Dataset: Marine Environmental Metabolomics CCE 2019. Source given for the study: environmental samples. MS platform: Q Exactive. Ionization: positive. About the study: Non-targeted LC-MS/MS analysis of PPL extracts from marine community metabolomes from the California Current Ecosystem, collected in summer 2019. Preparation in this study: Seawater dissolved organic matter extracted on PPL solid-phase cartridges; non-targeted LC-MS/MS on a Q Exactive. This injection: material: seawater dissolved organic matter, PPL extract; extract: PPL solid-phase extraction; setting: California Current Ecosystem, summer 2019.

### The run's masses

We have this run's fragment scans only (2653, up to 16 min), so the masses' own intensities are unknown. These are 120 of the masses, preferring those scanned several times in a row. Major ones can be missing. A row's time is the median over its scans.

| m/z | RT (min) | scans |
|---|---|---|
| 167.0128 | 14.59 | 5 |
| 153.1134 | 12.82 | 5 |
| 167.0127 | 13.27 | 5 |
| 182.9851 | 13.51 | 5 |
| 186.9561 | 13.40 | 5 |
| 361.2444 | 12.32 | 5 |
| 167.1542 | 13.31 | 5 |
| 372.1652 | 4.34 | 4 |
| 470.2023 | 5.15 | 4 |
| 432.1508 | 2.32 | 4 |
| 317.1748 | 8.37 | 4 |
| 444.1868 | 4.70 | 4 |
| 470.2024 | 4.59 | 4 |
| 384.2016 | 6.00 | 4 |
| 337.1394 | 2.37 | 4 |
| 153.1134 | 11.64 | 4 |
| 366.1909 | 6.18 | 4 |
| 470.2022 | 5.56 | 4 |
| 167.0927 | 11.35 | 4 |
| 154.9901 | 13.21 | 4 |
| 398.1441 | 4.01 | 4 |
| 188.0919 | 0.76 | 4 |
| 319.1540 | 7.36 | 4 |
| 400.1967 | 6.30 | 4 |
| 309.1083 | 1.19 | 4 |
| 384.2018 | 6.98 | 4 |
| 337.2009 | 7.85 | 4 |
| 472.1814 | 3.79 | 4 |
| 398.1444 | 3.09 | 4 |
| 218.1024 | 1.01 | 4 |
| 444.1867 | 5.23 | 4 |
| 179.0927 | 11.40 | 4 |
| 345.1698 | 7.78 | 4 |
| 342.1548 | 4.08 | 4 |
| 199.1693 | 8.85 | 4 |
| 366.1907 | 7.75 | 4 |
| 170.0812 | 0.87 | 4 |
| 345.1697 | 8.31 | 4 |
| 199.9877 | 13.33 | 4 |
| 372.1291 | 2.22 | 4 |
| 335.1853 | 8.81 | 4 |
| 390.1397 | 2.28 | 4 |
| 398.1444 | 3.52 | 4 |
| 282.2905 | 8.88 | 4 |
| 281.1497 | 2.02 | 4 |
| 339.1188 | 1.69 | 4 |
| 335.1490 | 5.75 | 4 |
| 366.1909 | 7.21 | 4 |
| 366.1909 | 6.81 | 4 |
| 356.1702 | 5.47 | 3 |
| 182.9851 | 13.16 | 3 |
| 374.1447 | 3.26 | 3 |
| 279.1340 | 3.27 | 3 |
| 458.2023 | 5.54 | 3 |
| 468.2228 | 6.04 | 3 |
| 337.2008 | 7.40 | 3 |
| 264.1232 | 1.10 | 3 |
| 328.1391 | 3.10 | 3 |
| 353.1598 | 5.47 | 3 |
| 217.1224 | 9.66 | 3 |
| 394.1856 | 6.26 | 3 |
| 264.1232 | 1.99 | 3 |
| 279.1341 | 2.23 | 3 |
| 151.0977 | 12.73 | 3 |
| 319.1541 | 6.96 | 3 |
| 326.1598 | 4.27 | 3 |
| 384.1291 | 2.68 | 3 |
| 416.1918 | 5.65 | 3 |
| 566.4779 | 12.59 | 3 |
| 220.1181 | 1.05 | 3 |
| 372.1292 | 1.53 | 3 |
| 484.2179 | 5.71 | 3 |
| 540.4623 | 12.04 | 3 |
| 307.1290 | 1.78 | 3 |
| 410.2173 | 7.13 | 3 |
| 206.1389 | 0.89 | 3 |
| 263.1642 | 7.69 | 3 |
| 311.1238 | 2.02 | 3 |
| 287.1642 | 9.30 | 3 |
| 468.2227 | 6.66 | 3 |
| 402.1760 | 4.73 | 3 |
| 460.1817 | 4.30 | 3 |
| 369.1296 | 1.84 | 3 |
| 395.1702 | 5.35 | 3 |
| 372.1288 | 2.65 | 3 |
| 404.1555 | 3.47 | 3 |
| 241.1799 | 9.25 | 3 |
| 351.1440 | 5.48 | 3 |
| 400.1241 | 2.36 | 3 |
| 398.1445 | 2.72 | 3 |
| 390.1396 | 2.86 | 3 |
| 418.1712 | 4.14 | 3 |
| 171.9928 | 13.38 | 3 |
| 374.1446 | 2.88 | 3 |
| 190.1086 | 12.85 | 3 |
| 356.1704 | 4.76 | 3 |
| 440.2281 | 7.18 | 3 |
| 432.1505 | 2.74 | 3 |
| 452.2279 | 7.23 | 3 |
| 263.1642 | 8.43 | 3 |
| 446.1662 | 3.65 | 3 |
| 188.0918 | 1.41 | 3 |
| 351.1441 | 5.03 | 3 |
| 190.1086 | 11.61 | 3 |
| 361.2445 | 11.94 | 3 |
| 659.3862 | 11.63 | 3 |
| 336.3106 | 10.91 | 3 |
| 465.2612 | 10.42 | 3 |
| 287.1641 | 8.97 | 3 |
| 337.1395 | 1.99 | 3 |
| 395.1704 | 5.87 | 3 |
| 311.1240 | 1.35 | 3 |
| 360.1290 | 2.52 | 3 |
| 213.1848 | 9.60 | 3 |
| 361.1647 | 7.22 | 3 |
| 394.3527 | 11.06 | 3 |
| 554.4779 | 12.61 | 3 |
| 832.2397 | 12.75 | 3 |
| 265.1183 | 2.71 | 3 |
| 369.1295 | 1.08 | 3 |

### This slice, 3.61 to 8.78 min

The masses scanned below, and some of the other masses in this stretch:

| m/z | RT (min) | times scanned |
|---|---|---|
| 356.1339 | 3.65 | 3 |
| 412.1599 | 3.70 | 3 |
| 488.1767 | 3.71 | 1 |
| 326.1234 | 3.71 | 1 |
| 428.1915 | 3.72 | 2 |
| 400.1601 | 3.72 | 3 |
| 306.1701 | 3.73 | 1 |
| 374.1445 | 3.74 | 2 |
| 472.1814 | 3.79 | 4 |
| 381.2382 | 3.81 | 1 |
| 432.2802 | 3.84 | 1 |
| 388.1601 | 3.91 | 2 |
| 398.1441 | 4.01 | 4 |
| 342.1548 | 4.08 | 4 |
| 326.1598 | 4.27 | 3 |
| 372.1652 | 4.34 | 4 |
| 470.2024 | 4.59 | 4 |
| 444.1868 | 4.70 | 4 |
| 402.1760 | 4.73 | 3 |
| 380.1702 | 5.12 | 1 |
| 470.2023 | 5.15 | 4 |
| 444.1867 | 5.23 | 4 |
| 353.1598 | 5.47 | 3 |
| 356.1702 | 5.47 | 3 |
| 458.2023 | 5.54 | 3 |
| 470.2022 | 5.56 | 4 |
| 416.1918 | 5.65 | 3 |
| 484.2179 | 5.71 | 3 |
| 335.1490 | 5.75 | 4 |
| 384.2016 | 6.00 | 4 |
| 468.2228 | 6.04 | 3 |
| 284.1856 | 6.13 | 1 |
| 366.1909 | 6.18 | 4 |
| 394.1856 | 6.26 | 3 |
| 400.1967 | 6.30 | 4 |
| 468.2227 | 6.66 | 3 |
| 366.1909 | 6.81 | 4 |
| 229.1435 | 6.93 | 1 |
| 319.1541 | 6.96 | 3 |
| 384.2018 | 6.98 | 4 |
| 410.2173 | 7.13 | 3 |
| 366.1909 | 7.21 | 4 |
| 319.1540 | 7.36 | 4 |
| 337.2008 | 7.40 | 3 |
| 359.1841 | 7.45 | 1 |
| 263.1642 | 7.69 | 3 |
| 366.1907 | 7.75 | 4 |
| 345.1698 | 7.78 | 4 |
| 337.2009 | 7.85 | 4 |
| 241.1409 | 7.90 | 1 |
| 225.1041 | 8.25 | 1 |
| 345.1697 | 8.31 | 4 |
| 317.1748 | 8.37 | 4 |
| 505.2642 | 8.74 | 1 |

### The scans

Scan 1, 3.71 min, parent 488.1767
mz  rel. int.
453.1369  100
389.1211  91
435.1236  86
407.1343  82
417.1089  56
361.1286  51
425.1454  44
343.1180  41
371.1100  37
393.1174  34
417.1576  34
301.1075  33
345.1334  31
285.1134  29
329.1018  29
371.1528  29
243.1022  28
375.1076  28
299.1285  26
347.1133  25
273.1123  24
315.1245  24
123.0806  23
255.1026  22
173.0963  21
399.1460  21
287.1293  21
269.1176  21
C21H30NO12+; most likely C21H26O12 as [M+NH4]+. No structure assigned.
Fragment ions: 123.0806 C8H11O+; 173.0963 C12H13O+; 243.1022 C15H15O3+; 255.1026 C16H15O3+; 273.1123 C16H17O4+; 287.1293 C17H19O4+; 299.1285 C18H19O4+; 315.1245 C18H19O5+; 343.1180 C19H19O6+; 345.1334 C19H21O6+; 347.1133 C18H19O7+; 361.1286 C19H21O7+; 375.1076 C19H19O8+; 407.1343 C20H23O9+; 425.1454 C20H25O10+ (CH5NO2 lost)

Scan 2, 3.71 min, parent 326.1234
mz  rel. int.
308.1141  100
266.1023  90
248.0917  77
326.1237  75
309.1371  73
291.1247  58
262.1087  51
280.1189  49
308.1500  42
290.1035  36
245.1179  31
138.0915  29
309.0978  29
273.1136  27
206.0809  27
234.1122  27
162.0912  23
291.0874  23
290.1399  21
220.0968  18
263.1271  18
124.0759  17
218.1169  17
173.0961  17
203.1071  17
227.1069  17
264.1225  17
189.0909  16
[M+H]+ of C15H19NO7; a weak lead is O=C(O)CCCC(NC(Cc1ccc(O)cc1)C(=O)O)C(=O)O or something close to it.
Fragment ions: 124.0759 C7H10NO+; 138.0915 C8H12NO+ (C7H8O6 lost); 162.0912 C10H12NO+ (C5H8O6 lost); 173.0961 C12H13O+ (C3H7NO6 lost); 189.0909 C12H13O2+ (C3H7NO5 lost); 203.1071 C13H15O2+ (C2H5NO5 lost); 220.0968 C12H14NO3+ (C3H6O4 lost); 248.0917 C13H14NO4+ (C2H6O3 lost); 262.1087 C14H16NO4+ (CH2O2 + H2O lost); 266.1023 C13H16NO5+ (C2H4O2 lost); 280.1189 C14H18NO5+ (CH2O2 lost); 290.1035 C15H16NO5+ (2 H2O lost); 291.0874 C15H15O6+ (H2O + NH3 lost); 308.1141 C15H18NO6+ (H2O lost); 309.0978 C15H17O7+ (NH3 lost); 326.1237 C15H20NO7+ precursor
Ranked candidates for C15H19NO7 [M+H]+: O=C(O)CCCC(NC(Cc1ccc(O)cc1)C(=O)O)C(=O)O 28%; CC(=O)OC(C)C(NC(Cc1ccc(O)cc1)C(=O)O)C(=O)O 18%; other 54%

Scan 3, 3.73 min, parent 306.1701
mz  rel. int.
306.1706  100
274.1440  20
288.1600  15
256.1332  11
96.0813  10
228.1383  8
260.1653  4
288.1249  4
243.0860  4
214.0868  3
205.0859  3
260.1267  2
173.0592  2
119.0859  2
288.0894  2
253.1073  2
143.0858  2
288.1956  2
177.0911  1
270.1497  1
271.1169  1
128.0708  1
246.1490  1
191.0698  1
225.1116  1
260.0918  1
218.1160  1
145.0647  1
C17H24NO4+; most likely C17H23NO4 as [M+H]+. No structure assigned.
Fragment ions: 96.0813 C6H10N+; 119.0859 C9H11+ (C8H13NO4 lost); 128.0708 C6H10NO2+ (C11H14O2 lost); 143.0858 C11H11+ (C6H13NO4 lost); 145.0647 C10H9O+ (C7H15NO3 lost); 177.0911 C11H13O2+ (C6H11NO2 lost); 205.0859 C12H13O3+ (C5H11NO lost); 228.1383 C15H18NO+ (C2H6O3 lost); 246.1490 C15H20NO2+ (C2H4O2 lost); 256.1332 C16H18NO2+; 260.1653 C16H22NO2+ (CH2O2 lost); 270.1497 C17H20NO2+ (2 H2O lost); 274.1440 C16H20NO3+ (CH4O lost); 288.1600 C17H22NO3+ (H2O lost); 306.1706 C17H24NO4+ precursor

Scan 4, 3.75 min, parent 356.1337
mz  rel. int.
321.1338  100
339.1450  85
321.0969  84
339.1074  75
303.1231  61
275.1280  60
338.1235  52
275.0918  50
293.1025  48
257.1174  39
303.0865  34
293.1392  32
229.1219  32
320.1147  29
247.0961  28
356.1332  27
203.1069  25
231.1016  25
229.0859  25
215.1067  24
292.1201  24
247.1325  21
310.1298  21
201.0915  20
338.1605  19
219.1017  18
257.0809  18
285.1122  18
Composition C16H22NO8+; not identified further.

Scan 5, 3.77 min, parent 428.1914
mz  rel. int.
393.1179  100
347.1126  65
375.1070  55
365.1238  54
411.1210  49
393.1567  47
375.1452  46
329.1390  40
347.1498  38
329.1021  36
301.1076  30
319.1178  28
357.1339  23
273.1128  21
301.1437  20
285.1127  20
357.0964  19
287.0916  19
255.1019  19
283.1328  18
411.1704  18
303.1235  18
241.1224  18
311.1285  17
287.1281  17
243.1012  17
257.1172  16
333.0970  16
C20H30NO9+; most likely C20H26O9 as [M+NH4]+. No structure assigned.
Fragment ions: 285.1127 C17H17O4+; 287.1281 C17H19O4+; 301.1076 C17H17O5+; 301.1437 C18H21O4+; 303.1235 C17H19O5+; 311.1285 C19H19O4+; 319.1178 C17H19O6+; 329.1021 C18H17O6+; 329.1390 C19H21O5+; 333.0970 C17H17O7+; 347.1126 C18H19O7+; 347.1498 C19H23O6+; 357.1339 C20H21O6+; 365.1238 C18H21O8+; 375.1452 C20H23O7+ (2 H2O + NH3 lost); 393.1567 C20H25O8+ (H2O + NH3 lost)

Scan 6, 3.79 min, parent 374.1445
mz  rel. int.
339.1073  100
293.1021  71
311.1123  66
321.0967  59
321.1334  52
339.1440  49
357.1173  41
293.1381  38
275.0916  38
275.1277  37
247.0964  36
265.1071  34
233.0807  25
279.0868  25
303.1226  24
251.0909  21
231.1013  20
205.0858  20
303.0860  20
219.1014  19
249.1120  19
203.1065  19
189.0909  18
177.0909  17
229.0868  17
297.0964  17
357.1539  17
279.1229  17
C16H24NO9+; most likely C16H20O9 as [M+NH4]+. No structure assigned.

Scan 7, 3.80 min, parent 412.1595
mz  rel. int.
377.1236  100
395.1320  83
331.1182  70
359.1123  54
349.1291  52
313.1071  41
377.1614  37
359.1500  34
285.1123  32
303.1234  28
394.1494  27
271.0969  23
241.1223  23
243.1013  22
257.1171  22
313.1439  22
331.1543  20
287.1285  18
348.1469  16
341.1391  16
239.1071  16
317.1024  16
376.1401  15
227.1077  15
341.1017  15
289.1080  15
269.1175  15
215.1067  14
C19H26NO9+; most likely C19H22O9 as [M+NH4]+. No structure assigned.
Fragment ions: 215.1067 C14H15O2+ (C5H11NO7 lost); 227.1077 C15H15O2+ (C4H11NO7 lost); 239.1071 C16H15O2+; 241.1223 C16H17O2+ (C3H9NO7 lost); 269.1175 C17H17O3+; 271.0969 C16H15O4+; 285.1123 C17H17O4+; 287.1285 C17H19O4+ (C2H7NO5 lost); 289.1080 C16H17O5+ (C3H9NO4 lost); 303.1234 C17H19O5+ (C2H7NO4 lost); 317.1024 C17H17O6+; 331.1182 C18H19O6+; 349.1291 C18H21O7+ (CH5NO2 lost); 376.1401 C19H22NO7+ (2 H2O lost); 377.1236 C19H21O8+ (H2O + NH3 lost)

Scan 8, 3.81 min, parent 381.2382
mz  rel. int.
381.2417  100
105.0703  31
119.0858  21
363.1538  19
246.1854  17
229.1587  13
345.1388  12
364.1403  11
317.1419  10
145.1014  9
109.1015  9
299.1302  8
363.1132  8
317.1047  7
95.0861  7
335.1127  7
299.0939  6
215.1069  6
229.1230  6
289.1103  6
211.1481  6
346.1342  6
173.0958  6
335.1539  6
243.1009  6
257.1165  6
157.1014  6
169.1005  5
Tentative composition C20H33N2O5+. Another ion of the same compound would help confirm this.

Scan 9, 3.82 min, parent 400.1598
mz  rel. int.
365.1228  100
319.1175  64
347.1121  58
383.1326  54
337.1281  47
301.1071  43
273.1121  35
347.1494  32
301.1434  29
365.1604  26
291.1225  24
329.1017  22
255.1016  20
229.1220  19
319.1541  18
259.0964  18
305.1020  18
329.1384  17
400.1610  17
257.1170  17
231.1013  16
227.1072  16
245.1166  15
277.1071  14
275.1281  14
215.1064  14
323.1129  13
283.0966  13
C18H26NO9+; most likely C18H22O9 as [M+NH4]+. No structure assigned.

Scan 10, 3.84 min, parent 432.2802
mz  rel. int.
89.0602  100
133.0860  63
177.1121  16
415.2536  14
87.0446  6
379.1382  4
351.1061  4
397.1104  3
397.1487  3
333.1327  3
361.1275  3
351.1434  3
Likely Nonaethylene glycol, OCCOCCOCCOCCOCCOCCOCCOCCOCCO (C18H38O10, [M+NH4]+).
Fragment ions: 87.0446 C4H7O2+; 89.0602 C4H9O2+ from *CCOCCO; 177.1121 C8H17O4+ from *CCOCCOCCOCCO
Ranked candidates for C18H38O10 [M+NH4]+: Nonaethylene glycol, OCCOCCOCCOCCOCCOCCOCCOCCOCCO 86%; other 14%

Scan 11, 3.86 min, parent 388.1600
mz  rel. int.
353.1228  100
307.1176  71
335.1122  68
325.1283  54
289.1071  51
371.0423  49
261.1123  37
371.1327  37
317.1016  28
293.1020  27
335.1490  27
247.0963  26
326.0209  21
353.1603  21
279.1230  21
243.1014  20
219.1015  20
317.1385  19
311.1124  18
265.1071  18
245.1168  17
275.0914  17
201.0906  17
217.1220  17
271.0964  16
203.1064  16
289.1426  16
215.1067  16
C17H26NO9+; most likely C17H22O9 as [M+NH4]+. No structure assigned.

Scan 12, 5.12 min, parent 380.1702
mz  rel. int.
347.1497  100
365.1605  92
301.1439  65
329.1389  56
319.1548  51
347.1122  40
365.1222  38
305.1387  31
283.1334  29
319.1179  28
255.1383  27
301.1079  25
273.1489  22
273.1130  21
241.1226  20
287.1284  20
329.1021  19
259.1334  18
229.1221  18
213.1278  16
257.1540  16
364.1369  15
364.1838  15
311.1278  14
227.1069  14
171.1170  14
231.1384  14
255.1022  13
Precursor loses C2H5NO2 to 305.1387. Candidate ion formulas, none certain: C19H26NO7+ 0.76. If right, neutral C19H22O7, [M+NH4]+. Assuming C19H26NO7+: assigned product ions: 319.1548 C18H23O5+, 319.1179 C17H19O6+, 305.1387 C17H21O5+, 301.1439 C18H21O4+, 301.1079 C17H17O5+, 287.1284 C17H19O4+, 283.1334 C18H19O3+, 273.1489 C17H21O3+, 273.1130 C16H17O4+, 259.1334 C16H19O3+, 257.1540 C17H21O2+, 255.1383 C17H19O2+, 255.1022 C16H15O3+, 241.1226 C16H17O2+, 231.1384 C15H19O2+, 227.1069 C15H15O2+, 213.1278 C15H17O+, 171.1170 C13H15+. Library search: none.

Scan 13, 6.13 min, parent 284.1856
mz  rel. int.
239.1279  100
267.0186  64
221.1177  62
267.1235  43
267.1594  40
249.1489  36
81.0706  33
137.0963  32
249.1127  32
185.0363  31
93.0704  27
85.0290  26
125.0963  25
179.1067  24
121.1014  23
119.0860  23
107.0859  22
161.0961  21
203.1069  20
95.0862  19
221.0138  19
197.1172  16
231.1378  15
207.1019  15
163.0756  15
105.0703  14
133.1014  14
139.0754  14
C15H26NO4+; most likely C15H22O4 as [M+NH4]+. No structure assigned.
Fragment ions: 81.0706 C6H9+; 85.0290 C4H5O2+ (C11H21NO2 lost); 93.0704 C7H9+ (C8H17NO4 lost); 95.0862 C7H11+ (C8H15NO4 lost); 105.0703 C8H9+ (C7H17NO4 lost); 107.0859 C8H11+ (C7H15NO4 lost); 119.0860 C9H11+ (C6H15NO4 lost); 121.1014 C9H13+ (C6H13NO4 lost); 125.0963 C8H13O+ (C7H13NO3 lost); 137.0963 C9H13O+ (C6H13NO3 lost); 139.0754 C8H11O2+ (C7H15NO2 lost); 179.1067 C11H15O2+ (C4H11NO2 lost); 197.1172 C11H17O3+ (C4H9NO lost); 203.1069 C13H15O2+; 207.1019 C12H15O3+; 221.1177 C13H17O3+; 231.1378 C15H19O2+ (2 H2O + NH3 lost); 239.1279 C13H19O4+ (C2H7N lost); 249.1489 C15H21O3+ (H2O + NH3 lost); 267.1594 C15H23O4+ (NH3 lost)

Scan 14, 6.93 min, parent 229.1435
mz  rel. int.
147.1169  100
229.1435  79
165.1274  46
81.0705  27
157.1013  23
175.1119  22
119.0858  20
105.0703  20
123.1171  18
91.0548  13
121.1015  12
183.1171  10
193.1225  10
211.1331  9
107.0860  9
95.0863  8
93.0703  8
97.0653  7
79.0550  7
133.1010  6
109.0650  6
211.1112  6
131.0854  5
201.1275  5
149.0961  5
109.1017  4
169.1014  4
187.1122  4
Probably FA 12:2;O2, C12H20O4, as [M+H]+.
Fragment ions: 79.0550 C6H7+ (C6H14O4 lost); 81.0705 C6H9+ (C6H12O4 lost); 91.0548 C7H7+; 93.0703 C7H9+ (C5H12O4 lost); 95.0863 C7H11+ (C5H10O4 lost); 97.0653 C6H9O+ (C6H12O3 lost); 105.0703 C8H9+; 107.0860 C8H11+ (C4H10O4 lost); 109.0650 C7H9O+ (C5H12O3 lost); 109.1017 C8H13+ (C4H8O4 lost); 119.0858 C9H11+; 121.1015 C9H13+ (C3H8O4 lost); 123.1171 C9H15+ (C3H6O4 lost); 131.0854 C10H11+; 147.1169 C11H15+; 149.0961 C10H13O+; 157.1013 C12H13+; 165.1274 C11H17O+ (CH2O2 + H2O lost); 175.1119 C12H15O+ (3 H2O lost); 193.1225 C12H17O2+ (2 H2O lost); 211.1331 C12H19O3+ (H2O lost); 229.1435 C12H21O4+ precursor

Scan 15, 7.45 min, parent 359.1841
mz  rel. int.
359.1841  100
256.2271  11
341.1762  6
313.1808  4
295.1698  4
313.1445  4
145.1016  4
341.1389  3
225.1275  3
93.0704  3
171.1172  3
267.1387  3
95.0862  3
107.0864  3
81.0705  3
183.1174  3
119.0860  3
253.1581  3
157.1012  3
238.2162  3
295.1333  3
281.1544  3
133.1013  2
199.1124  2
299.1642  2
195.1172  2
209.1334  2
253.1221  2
Precursor loses CH2O2 to 313.1808, C2H6O to 313.1445, C2H4O2 to 299.1642, CH2O2 + H2O to 295.1698. Small ions: 171.1172 C13H15+, 157.1012 C12H13+, 119.0860 C9H11+, 107.0864 C8H11+, 95.0862 C7H11+, 93.0704 C7H9+, 81.0705 C6H9+. Formula: undetermined. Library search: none.

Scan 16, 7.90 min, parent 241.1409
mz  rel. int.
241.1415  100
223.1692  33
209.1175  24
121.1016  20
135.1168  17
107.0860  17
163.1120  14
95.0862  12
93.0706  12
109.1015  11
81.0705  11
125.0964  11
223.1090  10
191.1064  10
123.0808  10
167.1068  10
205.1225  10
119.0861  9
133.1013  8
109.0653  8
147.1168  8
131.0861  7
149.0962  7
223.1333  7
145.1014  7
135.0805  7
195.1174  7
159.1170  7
Composition C11H22NaO4+; not identified further. Another ion of the same compound would help confirm this.
Fragment ions: 81.0705 C6H9+; 93.0706 C7H9+; 95.0862 C7H11+; 107.0860 C8H11+; 109.0653 C7H9O+; 109.1015 C8H13+; 119.0861 C9H11+; 121.1016 C9H13+; 123.0808 C8H11O+; 125.0964 C8H13O+; 131.0861 C10H11+; 135.0805 C9H11O+; 135.1168 C10H15+; 147.1168 C11H15+; 149.0962 C10H13O+; 163.1120 C11H15O+; 167.1068 C10H15O2+; 241.1415 C11H22NaO4+ precursor

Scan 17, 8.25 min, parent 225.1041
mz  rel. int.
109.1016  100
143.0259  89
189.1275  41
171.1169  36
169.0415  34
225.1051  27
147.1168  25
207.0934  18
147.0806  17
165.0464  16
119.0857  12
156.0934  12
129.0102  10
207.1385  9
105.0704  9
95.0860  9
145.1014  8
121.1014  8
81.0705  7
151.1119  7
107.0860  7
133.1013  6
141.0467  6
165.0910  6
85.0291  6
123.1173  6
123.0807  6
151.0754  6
C13H18ClO+; most likely C13H17ClO as [M+H]+. No structure assigned.
Fragment ions: 81.0705 C6H9+ (C7H9ClO lost); 95.0860 C7H11+ (C6H7ClO lost); 105.0704 C8H9+ (C5H9ClO lost); 107.0860 C8H11+ (C5H7ClO lost); 109.1016 C8H13+ (C5H5ClO lost); 119.0857 C9H11+ (C4H7ClO lost); 121.1014 C9H13+ (C4H5ClO lost); 123.0807 C8H11O+ (C5H7Cl lost); 123.1173 C9H15+ (C4H3ClO lost); 129.0102 C6H6ClO+ (C7H12 lost); 141.0467 C8H10Cl+ (C5H8O lost); 143.0259 C7H8ClO+ (C6H10 lost); 147.0806 C10H11O+ (C3H7Cl lost); 147.1168 C11H15+ (C2H3ClO lost); 151.1119 C10H15O+ (C3H3Cl lost); 165.0464 C10H10Cl+ (C3H8O lost); 169.0415 C9H10ClO+ (C4H8 lost); 171.1169 C13H15+; 189.1275 C13H17O+ (HCl lost); 207.0934 C13H16Cl+ (H2O lost); 225.1051 C13H18ClO+ precursor

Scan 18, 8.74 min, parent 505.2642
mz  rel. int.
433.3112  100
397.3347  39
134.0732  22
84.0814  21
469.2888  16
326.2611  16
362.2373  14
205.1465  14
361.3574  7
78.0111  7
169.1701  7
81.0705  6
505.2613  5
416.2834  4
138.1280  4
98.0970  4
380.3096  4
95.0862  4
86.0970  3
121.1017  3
Precursor loses HCl to 469.2888. Small ions: 169.1701 C10H21N2+, 84.0814 C5H10N+, 81.0705 C6H9+. Formula: undetermined. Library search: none.

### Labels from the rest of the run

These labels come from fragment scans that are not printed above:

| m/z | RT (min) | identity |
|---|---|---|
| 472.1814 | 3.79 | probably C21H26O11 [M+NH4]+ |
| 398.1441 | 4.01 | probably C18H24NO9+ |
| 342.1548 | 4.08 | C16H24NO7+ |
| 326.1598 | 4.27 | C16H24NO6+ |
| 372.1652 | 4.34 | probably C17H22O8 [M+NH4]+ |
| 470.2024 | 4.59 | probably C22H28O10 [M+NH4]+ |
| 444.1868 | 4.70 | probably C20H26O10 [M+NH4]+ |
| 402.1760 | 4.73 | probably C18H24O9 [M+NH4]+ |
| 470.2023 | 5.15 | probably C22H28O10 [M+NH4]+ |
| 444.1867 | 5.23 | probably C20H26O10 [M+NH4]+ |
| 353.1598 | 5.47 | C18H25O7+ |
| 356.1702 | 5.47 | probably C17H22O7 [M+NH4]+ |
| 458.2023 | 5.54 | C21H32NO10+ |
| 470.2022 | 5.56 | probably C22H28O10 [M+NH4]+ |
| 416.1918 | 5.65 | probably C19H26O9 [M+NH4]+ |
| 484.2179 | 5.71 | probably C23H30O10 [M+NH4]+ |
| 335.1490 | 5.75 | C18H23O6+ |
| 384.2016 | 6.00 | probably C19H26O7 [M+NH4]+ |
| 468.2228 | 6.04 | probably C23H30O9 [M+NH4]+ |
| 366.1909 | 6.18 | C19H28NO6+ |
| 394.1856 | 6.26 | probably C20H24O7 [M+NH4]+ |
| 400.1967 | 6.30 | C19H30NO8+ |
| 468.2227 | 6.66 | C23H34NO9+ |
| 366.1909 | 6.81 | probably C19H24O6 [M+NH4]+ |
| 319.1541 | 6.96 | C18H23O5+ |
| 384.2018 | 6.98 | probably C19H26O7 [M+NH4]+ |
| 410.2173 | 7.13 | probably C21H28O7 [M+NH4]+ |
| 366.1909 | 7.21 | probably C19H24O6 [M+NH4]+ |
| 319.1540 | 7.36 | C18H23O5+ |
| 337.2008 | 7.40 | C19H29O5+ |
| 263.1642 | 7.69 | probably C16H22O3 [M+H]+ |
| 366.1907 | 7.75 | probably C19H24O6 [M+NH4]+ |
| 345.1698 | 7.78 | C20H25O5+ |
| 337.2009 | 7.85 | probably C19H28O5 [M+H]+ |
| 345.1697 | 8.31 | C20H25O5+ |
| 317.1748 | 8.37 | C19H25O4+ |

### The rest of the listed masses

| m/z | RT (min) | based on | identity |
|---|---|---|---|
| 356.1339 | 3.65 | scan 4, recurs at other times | probably C16H22NO8+ (perhaps background, or a peak's tail) |
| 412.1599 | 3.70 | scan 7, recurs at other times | probably C19H22O9 [M+NH4]+ (perhaps background, or a peak's tail) |
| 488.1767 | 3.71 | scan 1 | probably C21H26O12 [M+NH4]+ |
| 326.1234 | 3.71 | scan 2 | tentatively O=C(O)CCCC(NC(Cc1ccc(O)cc1)C(=O)O)C(=O)O or an isomer, C15H19NO7 [M+H]+ |
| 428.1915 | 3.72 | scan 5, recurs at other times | probably C20H26O9 [M+NH4]+ (perhaps background, or a peak's tail) |
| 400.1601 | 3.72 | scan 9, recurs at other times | probably C18H22O9 [M+NH4]+ (perhaps background, or a peak's tail) |
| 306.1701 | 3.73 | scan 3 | probably C17H23NO4 [M+H]+ |
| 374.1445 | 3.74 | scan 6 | probably C16H20O9 [M+NH4]+ |
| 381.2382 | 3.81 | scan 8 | tentatively C20H33N2O5+ |
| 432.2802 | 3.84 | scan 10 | likely Nonaethylene glycol, C18H38O10 [M+NH4]+, usually a lab contaminant |
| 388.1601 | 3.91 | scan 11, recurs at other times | probably C17H22O9 [M+NH4]+ (perhaps background, or a peak's tail) |
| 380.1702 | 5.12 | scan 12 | no label |
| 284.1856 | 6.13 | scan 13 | probably C15H22O4 [M+NH4]+ |
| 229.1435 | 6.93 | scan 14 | likely FA 12:2;O2, C12H20O4 [M+H]+ |
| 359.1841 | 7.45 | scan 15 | no label |
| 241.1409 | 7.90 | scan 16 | probably C11H22NaO4+ |
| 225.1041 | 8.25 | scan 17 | probably C13H17ClO [M+H]+ |
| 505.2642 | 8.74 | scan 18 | no label |